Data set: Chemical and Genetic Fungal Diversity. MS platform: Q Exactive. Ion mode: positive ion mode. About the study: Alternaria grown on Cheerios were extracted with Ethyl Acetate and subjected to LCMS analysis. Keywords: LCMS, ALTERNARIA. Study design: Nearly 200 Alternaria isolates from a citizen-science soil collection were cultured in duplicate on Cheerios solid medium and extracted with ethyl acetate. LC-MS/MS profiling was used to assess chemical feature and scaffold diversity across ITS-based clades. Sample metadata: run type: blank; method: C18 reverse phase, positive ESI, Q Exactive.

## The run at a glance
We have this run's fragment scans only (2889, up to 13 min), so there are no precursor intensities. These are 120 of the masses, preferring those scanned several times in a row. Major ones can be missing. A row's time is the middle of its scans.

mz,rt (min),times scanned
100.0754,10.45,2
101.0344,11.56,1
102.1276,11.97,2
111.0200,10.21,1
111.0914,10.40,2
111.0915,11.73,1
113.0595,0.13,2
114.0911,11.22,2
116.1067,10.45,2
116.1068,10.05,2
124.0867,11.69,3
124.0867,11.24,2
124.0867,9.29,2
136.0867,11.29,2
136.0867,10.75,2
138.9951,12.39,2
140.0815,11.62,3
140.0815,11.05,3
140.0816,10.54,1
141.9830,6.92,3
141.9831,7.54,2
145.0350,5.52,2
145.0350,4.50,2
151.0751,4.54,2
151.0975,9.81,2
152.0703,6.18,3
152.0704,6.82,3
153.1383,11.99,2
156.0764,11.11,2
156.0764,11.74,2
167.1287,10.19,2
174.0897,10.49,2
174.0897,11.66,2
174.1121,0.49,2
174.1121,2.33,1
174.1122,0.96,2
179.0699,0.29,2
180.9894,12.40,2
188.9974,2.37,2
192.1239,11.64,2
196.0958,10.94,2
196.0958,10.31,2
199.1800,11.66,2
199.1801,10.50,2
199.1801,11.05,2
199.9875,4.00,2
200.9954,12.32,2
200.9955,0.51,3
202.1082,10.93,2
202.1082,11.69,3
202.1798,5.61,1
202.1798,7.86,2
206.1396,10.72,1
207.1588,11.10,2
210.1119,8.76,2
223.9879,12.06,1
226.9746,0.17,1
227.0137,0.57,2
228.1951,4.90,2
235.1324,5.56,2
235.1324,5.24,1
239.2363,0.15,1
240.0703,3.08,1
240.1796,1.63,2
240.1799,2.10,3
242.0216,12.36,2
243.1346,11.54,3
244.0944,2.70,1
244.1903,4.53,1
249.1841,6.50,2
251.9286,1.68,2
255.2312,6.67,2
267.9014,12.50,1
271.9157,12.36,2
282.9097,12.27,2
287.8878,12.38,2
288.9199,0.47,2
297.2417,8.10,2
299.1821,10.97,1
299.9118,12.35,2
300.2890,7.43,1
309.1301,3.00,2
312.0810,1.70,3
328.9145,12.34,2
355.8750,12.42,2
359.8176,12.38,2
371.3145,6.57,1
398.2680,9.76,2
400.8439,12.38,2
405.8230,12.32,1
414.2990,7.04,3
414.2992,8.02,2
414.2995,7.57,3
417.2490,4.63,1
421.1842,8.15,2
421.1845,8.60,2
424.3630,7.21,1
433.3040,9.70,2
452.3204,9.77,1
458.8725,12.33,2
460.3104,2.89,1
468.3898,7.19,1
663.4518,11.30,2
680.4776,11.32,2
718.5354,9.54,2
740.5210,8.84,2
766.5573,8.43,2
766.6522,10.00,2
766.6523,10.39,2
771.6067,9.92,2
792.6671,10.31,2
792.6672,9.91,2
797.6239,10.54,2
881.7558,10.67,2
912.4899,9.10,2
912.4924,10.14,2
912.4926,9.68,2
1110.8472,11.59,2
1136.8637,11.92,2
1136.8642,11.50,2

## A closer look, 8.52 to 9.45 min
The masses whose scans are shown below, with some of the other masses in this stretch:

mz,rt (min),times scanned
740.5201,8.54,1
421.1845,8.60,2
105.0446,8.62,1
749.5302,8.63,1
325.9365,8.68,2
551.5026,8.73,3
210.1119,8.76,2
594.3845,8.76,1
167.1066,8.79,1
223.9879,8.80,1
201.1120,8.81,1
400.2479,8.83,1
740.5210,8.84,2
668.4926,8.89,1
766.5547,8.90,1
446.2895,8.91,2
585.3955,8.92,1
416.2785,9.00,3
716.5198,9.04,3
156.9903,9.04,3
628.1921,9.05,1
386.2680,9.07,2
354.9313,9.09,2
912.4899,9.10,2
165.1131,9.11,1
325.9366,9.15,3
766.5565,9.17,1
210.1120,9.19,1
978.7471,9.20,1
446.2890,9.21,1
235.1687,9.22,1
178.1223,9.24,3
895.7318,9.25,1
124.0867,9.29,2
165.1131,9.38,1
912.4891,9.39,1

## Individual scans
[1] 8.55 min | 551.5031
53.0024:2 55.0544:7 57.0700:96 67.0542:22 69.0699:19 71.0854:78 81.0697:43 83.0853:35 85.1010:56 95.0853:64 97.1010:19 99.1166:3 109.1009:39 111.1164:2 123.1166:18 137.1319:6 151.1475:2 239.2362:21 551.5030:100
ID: Best ion formula, uncertain: C35H67O4+.
Assigned peaks:
- 551.5030: precursor
- 239.2362: C16H31O+
- 137.1319: C10H17+
- 123.1166: C9H15+
- 109.1009: C8H13+
- 97.1010: C7H13+
- 95.0853: C7H11+
- 85.1010: C6H13+
- 83.0853: C6H11+
- 81.0697: C6H9+
- 71.0854: C5H11+
- 69.0699: C5H9+
- 67.0542: C5H7+
- 57.0700: C4H9+
- 55.0544: C4H7+

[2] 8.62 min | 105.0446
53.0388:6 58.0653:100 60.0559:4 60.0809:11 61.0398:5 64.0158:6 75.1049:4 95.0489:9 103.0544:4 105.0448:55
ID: Best ion formula, uncertain: C6H5N2+. Another ion of the same compound would help confirm this.

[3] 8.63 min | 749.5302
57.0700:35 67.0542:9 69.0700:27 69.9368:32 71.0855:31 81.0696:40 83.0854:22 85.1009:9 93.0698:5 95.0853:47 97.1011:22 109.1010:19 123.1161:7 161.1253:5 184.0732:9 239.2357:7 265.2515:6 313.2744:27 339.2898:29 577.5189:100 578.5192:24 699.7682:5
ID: Best ion formula, uncertain: C40H78O10P+.
Assigned peaks:
- 577.5189: C37H69O4+
- 339.2898: C21H39O3+
- 265.2515: C18H33O+
- 239.2357: C16H31O+
- 123.1161: C9H15+
- 109.1010: C8H13+
- 97.1011: C7H13+
- 95.0853: C7H11+
- 93.0698: C7H9+
- 85.1009: C6H13+
- 83.0854: C6H11+
- 81.0696: C6H9+
- 71.0855: C5H11+
- 69.0700: C5H9+
- 67.0542: C5H7+
- 57.0700: C4H9+

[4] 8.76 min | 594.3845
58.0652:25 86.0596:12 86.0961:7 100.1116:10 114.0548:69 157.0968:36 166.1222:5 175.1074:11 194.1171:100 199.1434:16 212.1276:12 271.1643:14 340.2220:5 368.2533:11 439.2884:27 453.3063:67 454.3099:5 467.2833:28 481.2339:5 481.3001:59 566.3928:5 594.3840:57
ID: Level 3: C30H51N5O7 | [M+H]+ | Destruxin B or isomer | C1(=O)C(CC(C)C)OC(=O)CCNC(=O)C(C)N(C)C(=O)C(C(C)C)N(C)C(=O)C(C(C)CC)NC(=O)C2CCCN12.
Assigned peaks:
- 594.3840: precursor
- 481.3001: C24H41N4O6+
- 453.3063: C23H41N4O5+
- 368.2533: C19H34N3O4+
- 340.2220: C17H30N3O4+
- 271.1643: C13H23N2O4+
- 212.1276: C11H18NO3+
- 199.1434: C10H19N2O2+
- 194.1171: C11H16NO2+
- 175.1074: C7H15N2O3+
- 157.0968: C7H13N2O2+
- 114.0548: C5H8NO2+
- 86.0961: C5H12N+
- 86.0596: C4H8NO+
- 58.0652: C3H8N+

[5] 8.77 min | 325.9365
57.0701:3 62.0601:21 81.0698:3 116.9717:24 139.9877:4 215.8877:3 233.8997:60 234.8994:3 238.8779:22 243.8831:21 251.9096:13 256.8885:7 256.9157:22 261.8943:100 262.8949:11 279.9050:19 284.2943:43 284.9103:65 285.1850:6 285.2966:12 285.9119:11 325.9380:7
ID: Likely inorganic or metal-containing ion. (p = 0.80)

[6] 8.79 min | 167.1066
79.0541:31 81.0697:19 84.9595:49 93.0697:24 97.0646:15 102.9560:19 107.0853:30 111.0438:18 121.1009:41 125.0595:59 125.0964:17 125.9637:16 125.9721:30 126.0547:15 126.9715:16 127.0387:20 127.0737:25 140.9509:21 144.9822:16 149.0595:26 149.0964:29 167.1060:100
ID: Composition C10H15O2+; not identified further. (p = 0.99).
Assigned peaks:
- 167.1060: precursor
- 149.0964: C10H13O+ (H2O lost)
- 125.0964: C8H13O+ (C2H2O lost)
- 125.0595: C7H9O2+ (C3H6 lost)
- 121.1009: C9H13+ (CH2O2 lost)
- 111.0438: C6H7O2+ (C4H8 lost)
- 107.0853: C8H11+ (C2H4O2 lost)
- 97.0646: C6H9O+ (C4H6O lost)
- 93.0697: C7H9+ (C3H6O2 lost)
- 81.0697: C6H9+ (C4H6O2 lost)
- 79.0541: C6H7+ (C4H8O2 lost)

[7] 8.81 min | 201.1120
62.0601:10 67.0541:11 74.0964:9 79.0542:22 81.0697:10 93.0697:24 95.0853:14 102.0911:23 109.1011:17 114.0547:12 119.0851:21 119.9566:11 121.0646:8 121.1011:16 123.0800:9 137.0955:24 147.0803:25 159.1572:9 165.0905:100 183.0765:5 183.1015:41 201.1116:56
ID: Ion C10H17O4+, likely [M+H]+ of C10H16O4; structure open. (p = 0.90).
Assigned peaks:
- 201.1116: precursor
- 183.1015: C10H15O3+ (H2O lost)
- 165.0905: C10H13O2+ (2 H2O lost)
- 147.0803: C10H11O+ (3 H2O lost)
- 137.0955: C9H13O+ (CH2O2 + H2O lost)
- 123.0800: C8H11O+ (C2H6O3 lost)
- 121.1011: C9H13+ (CH4O4 lost)
- 121.0646: C8H9O+
- 119.0851: C9H11+
- 109.1011: C8H13+ (C2H4O4 lost)
- 95.0853: C7H11+
- 93.0697: C7H9+
- 81.0697: C6H9+
- 79.0542: C6H7+
- 67.0541: C5H7+

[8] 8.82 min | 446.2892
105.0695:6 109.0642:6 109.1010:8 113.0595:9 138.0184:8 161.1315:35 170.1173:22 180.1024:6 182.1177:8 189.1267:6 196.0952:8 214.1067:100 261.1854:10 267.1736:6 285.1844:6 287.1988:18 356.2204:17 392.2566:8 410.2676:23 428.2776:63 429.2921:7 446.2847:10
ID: Ion C26H40NO5+, likely [M+H]+ of C26H39NO5; structure open. (p = 0.94).
Assigned peaks:
- 446.2847: precursor
- 428.2776: C26H38NO4+ (H2O lost)
- 410.2676: C26H36NO3+ (2 H2O lost)
- 392.2566: C26H34NO2+ (3 H2O lost)
- 356.2204: C22H30NO3+ (C4H10O2 lost)
- 285.1844: C19H25O2+
- 267.1736: C19H23O+
- 214.1067: C10H16NO4+
- 189.1267: C13H17O+
- 182.1177: C10H16NO2+
- 180.1024: C10H14NO2+
- 170.1173: C9H16NO2+
- 161.1315: C12H17+
- 138.0184: C6H4NO3+
- 113.0595: C6H9O2+
- 109.1010: C8H13+
- 109.0642: C7H9O+
- 105.0695: C8H9+

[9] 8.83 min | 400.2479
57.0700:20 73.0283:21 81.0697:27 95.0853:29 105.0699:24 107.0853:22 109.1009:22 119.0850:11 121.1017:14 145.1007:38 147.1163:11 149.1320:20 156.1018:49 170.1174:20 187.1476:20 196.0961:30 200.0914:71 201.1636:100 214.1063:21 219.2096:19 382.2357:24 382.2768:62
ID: Ion C24H34NO4+, likely [M+H]+ of C24H33NO4; structure open. (p = 0.96).
Possible structures for C24H33NO4 [M+H]+ (probability):
- 0.17 CC=CC=CC1C=CC2CC(C)CCC2C1(C)C(=O)C1C(=O)NC(C(C)O)C1=O
- 0.07 CC=CC=CC1C=CC2CC(C)CCC2C1(C)C(=O)C1=C(O)C(CO)N(C)C1=O (in silico)
- 0.76 something else
Assigned peaks:
- 382.2357: C24H32NO3+ (H2O lost)
- 219.2096: C16H27+
- 214.1063: C10H16NO4+
- 201.1636: C15H21+
- 200.0914: C9H14NO4+
- 196.0961: C10H14NO3+
- 187.1476: C14H19+
- 170.1174: C9H16NO2+
- 156.1018: C8H14NO2+
- 149.1320: C11H17+
- 147.1163: C11H15+
- 145.1007: C11H13+
- 121.1017: C9H13+
- 119.0850: C9H11+
- 109.1009: C8H13+
- 107.0853: C8H11+
- 105.0699: C8H9+
- 95.0853: C7H11+
- 81.0697: C6H9+
- 73.0283: C3H5O2+
- 57.0700: C4H9+

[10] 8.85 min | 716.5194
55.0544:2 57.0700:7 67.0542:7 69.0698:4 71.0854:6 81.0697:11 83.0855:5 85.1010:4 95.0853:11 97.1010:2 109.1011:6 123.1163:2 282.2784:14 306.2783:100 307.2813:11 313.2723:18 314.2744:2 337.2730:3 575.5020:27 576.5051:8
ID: [M+H]+ of PE 34:2, C39H74NO8P. (p = 0.95).
Assigned peaks:
- 575.5020: C37H67O4+
- 313.2723: C19H37O3+
- 306.2783: C20H36NO+
- 282.2784: C18H36NO+
- 109.1011: C8H13+
- 95.0853: C7H11+
- 85.1010: C6H13+
- 83.0855: C6H11+
- 81.0697: C6H9+
- 71.0854: C5H11+
- 67.0542: C5H7+
- 57.0700: C4H9+

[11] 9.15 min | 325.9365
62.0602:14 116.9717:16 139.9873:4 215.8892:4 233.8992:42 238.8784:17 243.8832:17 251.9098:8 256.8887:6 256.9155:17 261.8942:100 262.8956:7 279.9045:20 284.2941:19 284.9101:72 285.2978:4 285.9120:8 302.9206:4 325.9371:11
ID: Likely inorganic or metal-containing ion. (p = 0.80)

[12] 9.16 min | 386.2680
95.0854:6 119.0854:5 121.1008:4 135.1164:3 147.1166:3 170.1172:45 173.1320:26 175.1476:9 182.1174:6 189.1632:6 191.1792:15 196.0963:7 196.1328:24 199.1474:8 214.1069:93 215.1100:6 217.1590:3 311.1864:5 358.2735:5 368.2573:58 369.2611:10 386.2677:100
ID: Ion C24H36NO3+, likely [M+H]+ of C24H35NO3; structure open. (p = 0.92).
Assigned peaks:
- 386.2677: precursor
- 368.2573: C24H34NO2+ (H2O lost)
- 358.2735: C23H36NO2+ (CO lost)
- 199.1474: C15H19+
- 196.1328: C11H18NO2+
- 196.0963: C10H14NO3+
- 191.1792: C14H23+
- 189.1632: C14H21+
- 182.1174: C10H16NO2+
- 175.1476: C13H19+
- 173.1320: C13H17+
- 170.1172: C9H16NO2+
- 121.1008: C9H13+
- 119.0854: C9H11+
- 95.0854: C7H11+

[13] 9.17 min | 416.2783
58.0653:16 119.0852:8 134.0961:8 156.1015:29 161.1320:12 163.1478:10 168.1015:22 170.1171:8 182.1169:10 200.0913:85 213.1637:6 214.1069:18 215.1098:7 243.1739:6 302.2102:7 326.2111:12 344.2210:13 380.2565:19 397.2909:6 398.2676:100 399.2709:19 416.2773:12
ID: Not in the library, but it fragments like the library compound (CCC(C)c1c(O)c(C(=O)C2C3C(C)CC(C)CC3C=CC2C2(C)OC2C)c(O)n1C) offset by -14.0157 = -CH2. So [M+H]+ of C25H37NO4. Reads as one CH2 fewer (demethylated form or lower homolog). The scaffold is a hypothesis.
Assigned peaks:
- 416.2773: precursor
- 398.2676: C25H36NO3+ (H2O lost)
- 380.2565: C25H34NO2+ (2 H2O lost)
- 344.2210: C21H30NO3+ (C4H8O lost)
- 326.2111: C21H28NO2+ (C4H10O2 lost)
- 302.2102: C19H28NO2+
- 243.1739: C17H23O+
- 214.1069: C10H16NO4+
- 213.1637: C16H21+
- 200.0913: C9H14NO4+
- 182.1169: C10H16NO2+
- 170.1171: C9H16NO2+
- 168.1015: C9H14NO2+
- 163.1478: C12H19+
- 161.1320: C12H17+
- 156.1015: C8H14NO2+
- 119.0852: C9H11+

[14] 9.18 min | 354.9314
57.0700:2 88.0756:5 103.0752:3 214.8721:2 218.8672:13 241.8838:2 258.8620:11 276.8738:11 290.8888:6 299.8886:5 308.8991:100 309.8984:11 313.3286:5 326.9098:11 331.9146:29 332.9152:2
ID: Likely inorganic or metal-containing ion. (p = 0.80)

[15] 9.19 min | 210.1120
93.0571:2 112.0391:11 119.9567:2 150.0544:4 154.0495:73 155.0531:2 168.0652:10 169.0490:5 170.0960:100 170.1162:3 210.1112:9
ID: Ion C11H16NO3+, likely [M+H]+ of C11H15NO3; structure open. Some main peaks are unassigned, so the spectrum may be mixed.

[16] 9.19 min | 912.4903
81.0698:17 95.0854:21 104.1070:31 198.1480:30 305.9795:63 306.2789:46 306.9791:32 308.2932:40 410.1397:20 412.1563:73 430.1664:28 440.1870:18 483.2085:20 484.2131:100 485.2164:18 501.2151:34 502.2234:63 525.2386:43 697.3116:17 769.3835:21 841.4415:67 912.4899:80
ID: Fragments with one fitting formula: 104.1070 C5H14NO+, 95.0854 C7H11+, 81.0698 C6H9+. Possible markers: 104.1070 (choline). No formula scored well. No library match.

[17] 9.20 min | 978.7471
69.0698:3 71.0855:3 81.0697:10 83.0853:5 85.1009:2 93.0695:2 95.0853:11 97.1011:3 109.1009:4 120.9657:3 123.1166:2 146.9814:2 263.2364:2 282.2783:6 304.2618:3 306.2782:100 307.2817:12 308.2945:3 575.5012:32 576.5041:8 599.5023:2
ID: Best ion formula, uncertain: C57H105NO9P+. This scan alone may not settle the call. (p = 0.56).
Possible structures for C57H104NO9P [M+H]+ (probability):
- 0.24 CCCCCC=CCC=CCCCCCCCC(=O)NCCOP(=O)(O)OCC(COC(=O)CCCCCCCCCCCCCCC)OC(=O)CCCCCCCC=CCC=CCCCCC
- 0.14 CCCCCC=CCC=CCCCCCCCC(=O)NCCOP(=O)(O)OCC(COC(=O)CCCCCCCC=CCC=CCCCCC)OC(=O)CCCCCCCCCCCCCCC
- 0.62 something else
Assigned peaks:
- 575.5012: C37H67O4+
- 306.2782: C20H36NO+
- 282.2783: C18H36NO+
- 109.1009: C8H13+
- 95.0853: C7H11+
- 83.0853: C6H11+
- 81.0697: C6H9+

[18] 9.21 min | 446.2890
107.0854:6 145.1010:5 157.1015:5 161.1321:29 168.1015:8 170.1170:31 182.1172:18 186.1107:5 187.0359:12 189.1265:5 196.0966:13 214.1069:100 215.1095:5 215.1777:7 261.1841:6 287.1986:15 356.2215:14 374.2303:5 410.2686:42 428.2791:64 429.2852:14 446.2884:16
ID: Level 3: related to the [M+H]+ ion of a known compound, CCC(C)c1c(O)c(C(=O)C2C3C(C)CC(C)CC3C=CC2C2(C)OC2C)c(O)n1C, with +O (+15.9949 Da). Formula C26H39NO5, [M+H]+. Treat the relationship as a lead only.
Assigned peaks:
- 446.2884: precursor
- 428.2791: C26H38NO4+ (H2O lost)
- 410.2686: C26H36NO3+ (2 H2O lost)
- 356.2215: C22H30NO3+ (C4H10O2 lost)
- 261.1841: C17H25O2+
- 214.1069: C10H16NO4+
- 196.0966: C10H14NO3+
- 189.1265: C13H17O+
- 182.1172: C10H16NO2+
- 170.1170: C9H16NO2+
- 168.1015: C9H14NO2+
- 161.1321: C12H17+
- 145.1010: C11H13+
- 107.0854: C8H11+

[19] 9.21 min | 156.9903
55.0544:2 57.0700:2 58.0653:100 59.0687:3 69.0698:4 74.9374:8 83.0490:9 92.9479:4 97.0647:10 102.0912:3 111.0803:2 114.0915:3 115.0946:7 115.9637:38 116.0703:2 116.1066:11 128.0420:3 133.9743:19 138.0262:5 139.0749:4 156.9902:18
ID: No formula scored well. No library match.

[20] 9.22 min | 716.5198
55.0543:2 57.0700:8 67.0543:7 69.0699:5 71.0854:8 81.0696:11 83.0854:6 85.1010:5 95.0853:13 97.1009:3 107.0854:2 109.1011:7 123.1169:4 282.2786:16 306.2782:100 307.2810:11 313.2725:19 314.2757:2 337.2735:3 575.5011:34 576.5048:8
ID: [M+H]+ of PE 34:2, C39H74NO8P (rule-based lipid annotation).
Assigned peaks:
- 575.5011: C37H67O4+
- 313.2725: C19H37O3+
- 306.2782: C20H36NO+
- 282.2786: C18H36NO+
- 123.1169: C9H15+
- 109.1011: C8H13+
- 95.0853: C7H11+
- 85.1010: C6H13+
- 83.0854: C6H11+
- 81.0696: C6H9+
- 71.0854: C5H11+
- 69.0699: C5H9+
- 67.0543: C5H7+
- 57.0700: C4H9+

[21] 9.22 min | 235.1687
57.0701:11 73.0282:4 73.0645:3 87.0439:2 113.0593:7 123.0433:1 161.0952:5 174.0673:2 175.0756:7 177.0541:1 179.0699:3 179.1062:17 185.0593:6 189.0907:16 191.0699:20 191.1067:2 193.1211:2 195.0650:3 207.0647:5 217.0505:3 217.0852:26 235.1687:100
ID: Composition C15H23O2+; not identified further. This scan alone may not settle the call.

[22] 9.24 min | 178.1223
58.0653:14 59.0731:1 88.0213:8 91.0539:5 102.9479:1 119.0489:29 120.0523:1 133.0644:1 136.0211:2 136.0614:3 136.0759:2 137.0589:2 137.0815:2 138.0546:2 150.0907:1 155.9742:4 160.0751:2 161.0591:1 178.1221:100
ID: Ion C11H16NO+, likely [M+H]+ of C11H15NO; structure open. This scan alone may not settle the call. (p = 0.79).
Assigned peaks:
- 178.1221: precursor
- 136.0759: C8H10NO+ (C3H6 lost)
- 119.0489: C8H7O+ (C3H9N lost)
- 91.0539: C7H7+ (C4H9NO lost)
- 58.0653: C3H8N+

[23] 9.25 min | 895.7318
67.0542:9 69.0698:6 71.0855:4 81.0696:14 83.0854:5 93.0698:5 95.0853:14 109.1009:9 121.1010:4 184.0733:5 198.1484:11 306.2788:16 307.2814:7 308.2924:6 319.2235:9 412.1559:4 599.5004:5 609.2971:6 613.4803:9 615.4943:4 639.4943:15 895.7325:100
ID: Fragments with one fitting formula: 121.1010 C9H13+, 109.1009 C8H13+, 95.0853 C7H11+, 93.0698 C7H9+, 83.0854 C6H11+, 81.0696 C6H9+, 71.0855 C5H11+, 69.0698 C5H9+, 67.0542 C5H7+. No formula scored well. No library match.

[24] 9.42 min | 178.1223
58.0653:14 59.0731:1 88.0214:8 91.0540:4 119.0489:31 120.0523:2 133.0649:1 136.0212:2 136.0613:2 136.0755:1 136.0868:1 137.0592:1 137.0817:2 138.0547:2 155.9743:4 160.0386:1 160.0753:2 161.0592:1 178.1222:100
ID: Ion C11H16NO+, likely [M+H]+ of C11H15NO; structure open. This scan alone may not settle the call. (p = 0.84).
Assigned peaks:
- 178.1222: precursor
- 136.0755: C8H10NO+ (C3H6 lost)
- 119.0489: C8H7O+ (C3H9N lost)
- 91.0540: C7H7+ (C4H9NO lost)
- 58.0653: C3H8N+

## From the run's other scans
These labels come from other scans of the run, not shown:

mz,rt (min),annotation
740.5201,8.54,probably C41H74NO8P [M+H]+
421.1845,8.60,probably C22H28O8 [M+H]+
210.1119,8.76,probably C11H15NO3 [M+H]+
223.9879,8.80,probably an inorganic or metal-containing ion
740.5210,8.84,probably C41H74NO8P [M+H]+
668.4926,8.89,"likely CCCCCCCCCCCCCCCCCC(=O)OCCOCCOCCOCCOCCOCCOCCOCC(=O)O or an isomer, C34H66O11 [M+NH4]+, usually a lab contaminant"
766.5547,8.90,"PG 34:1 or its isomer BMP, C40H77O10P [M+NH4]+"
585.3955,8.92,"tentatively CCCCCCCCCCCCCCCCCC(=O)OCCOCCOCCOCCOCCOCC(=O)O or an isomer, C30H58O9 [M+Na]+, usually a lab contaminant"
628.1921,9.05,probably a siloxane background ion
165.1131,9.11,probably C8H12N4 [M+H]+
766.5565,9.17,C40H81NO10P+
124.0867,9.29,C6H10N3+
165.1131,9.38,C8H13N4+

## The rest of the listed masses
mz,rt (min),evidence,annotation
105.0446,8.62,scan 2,tentatively C6H5N2+
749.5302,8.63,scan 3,tentatively C40H78O10P+
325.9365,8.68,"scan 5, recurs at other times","probably an inorganic or metal-containing ion (perhaps background, or a peak's tail)"
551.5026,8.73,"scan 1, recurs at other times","tentatively C35H67O4+ (perhaps background, or a peak's tail)"
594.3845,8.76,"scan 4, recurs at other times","tentatively Destruxin B or an isomer, C30H51N5O7 [M+H]+ (perhaps background, or a peak's tail)"
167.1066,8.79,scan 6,C10H15O2+
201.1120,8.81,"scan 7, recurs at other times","probably C10H16O4 [M+H]+ (perhaps background, or a peak's tail)"
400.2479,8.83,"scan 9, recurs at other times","probably C24H33NO4 [M+H]+ (perhaps background, or a peak's tail)"
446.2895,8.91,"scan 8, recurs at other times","probably C26H39NO5 [M+H]+ (perhaps background, or a peak's tail)"
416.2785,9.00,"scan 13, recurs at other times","probably C25H37NO4 [M+H]+ (perhaps background, or a peak's tail)"
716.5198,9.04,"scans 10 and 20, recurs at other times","PE 34:2, C39H74NO8P [M+H]+ (perhaps background, or a peak's tail)"
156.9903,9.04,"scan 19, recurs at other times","unassigned (perhaps background, or a peak's tail)"
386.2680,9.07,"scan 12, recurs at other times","probably C24H35NO3 [M+H]+ (perhaps background, or a peak's tail)"
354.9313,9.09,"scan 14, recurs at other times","probably an inorganic or metal-containing ion (perhaps background, or a peak's tail)"
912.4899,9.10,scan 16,unassigned
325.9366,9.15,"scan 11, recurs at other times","probably an inorganic or metal-containing ion (perhaps background, or a peak's tail)"
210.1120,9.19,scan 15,probably C11H15NO3 [M+H]+ (the spectrum may be mixed)
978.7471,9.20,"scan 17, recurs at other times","tentatively C57H105NO9P+ (perhaps background, or a peak's tail)"
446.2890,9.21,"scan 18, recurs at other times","probably C26H39NO5 [M+H]+ (perhaps background, or a peak's tail)"
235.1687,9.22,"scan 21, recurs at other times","probably C15H23O2+ (perhaps background, or a peak's tail)"
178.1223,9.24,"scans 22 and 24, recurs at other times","probably C11H15NO [M+H]+ (perhaps background, or a peak's tail)"
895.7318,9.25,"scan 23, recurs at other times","unassigned (perhaps background, or a peak's tail)"
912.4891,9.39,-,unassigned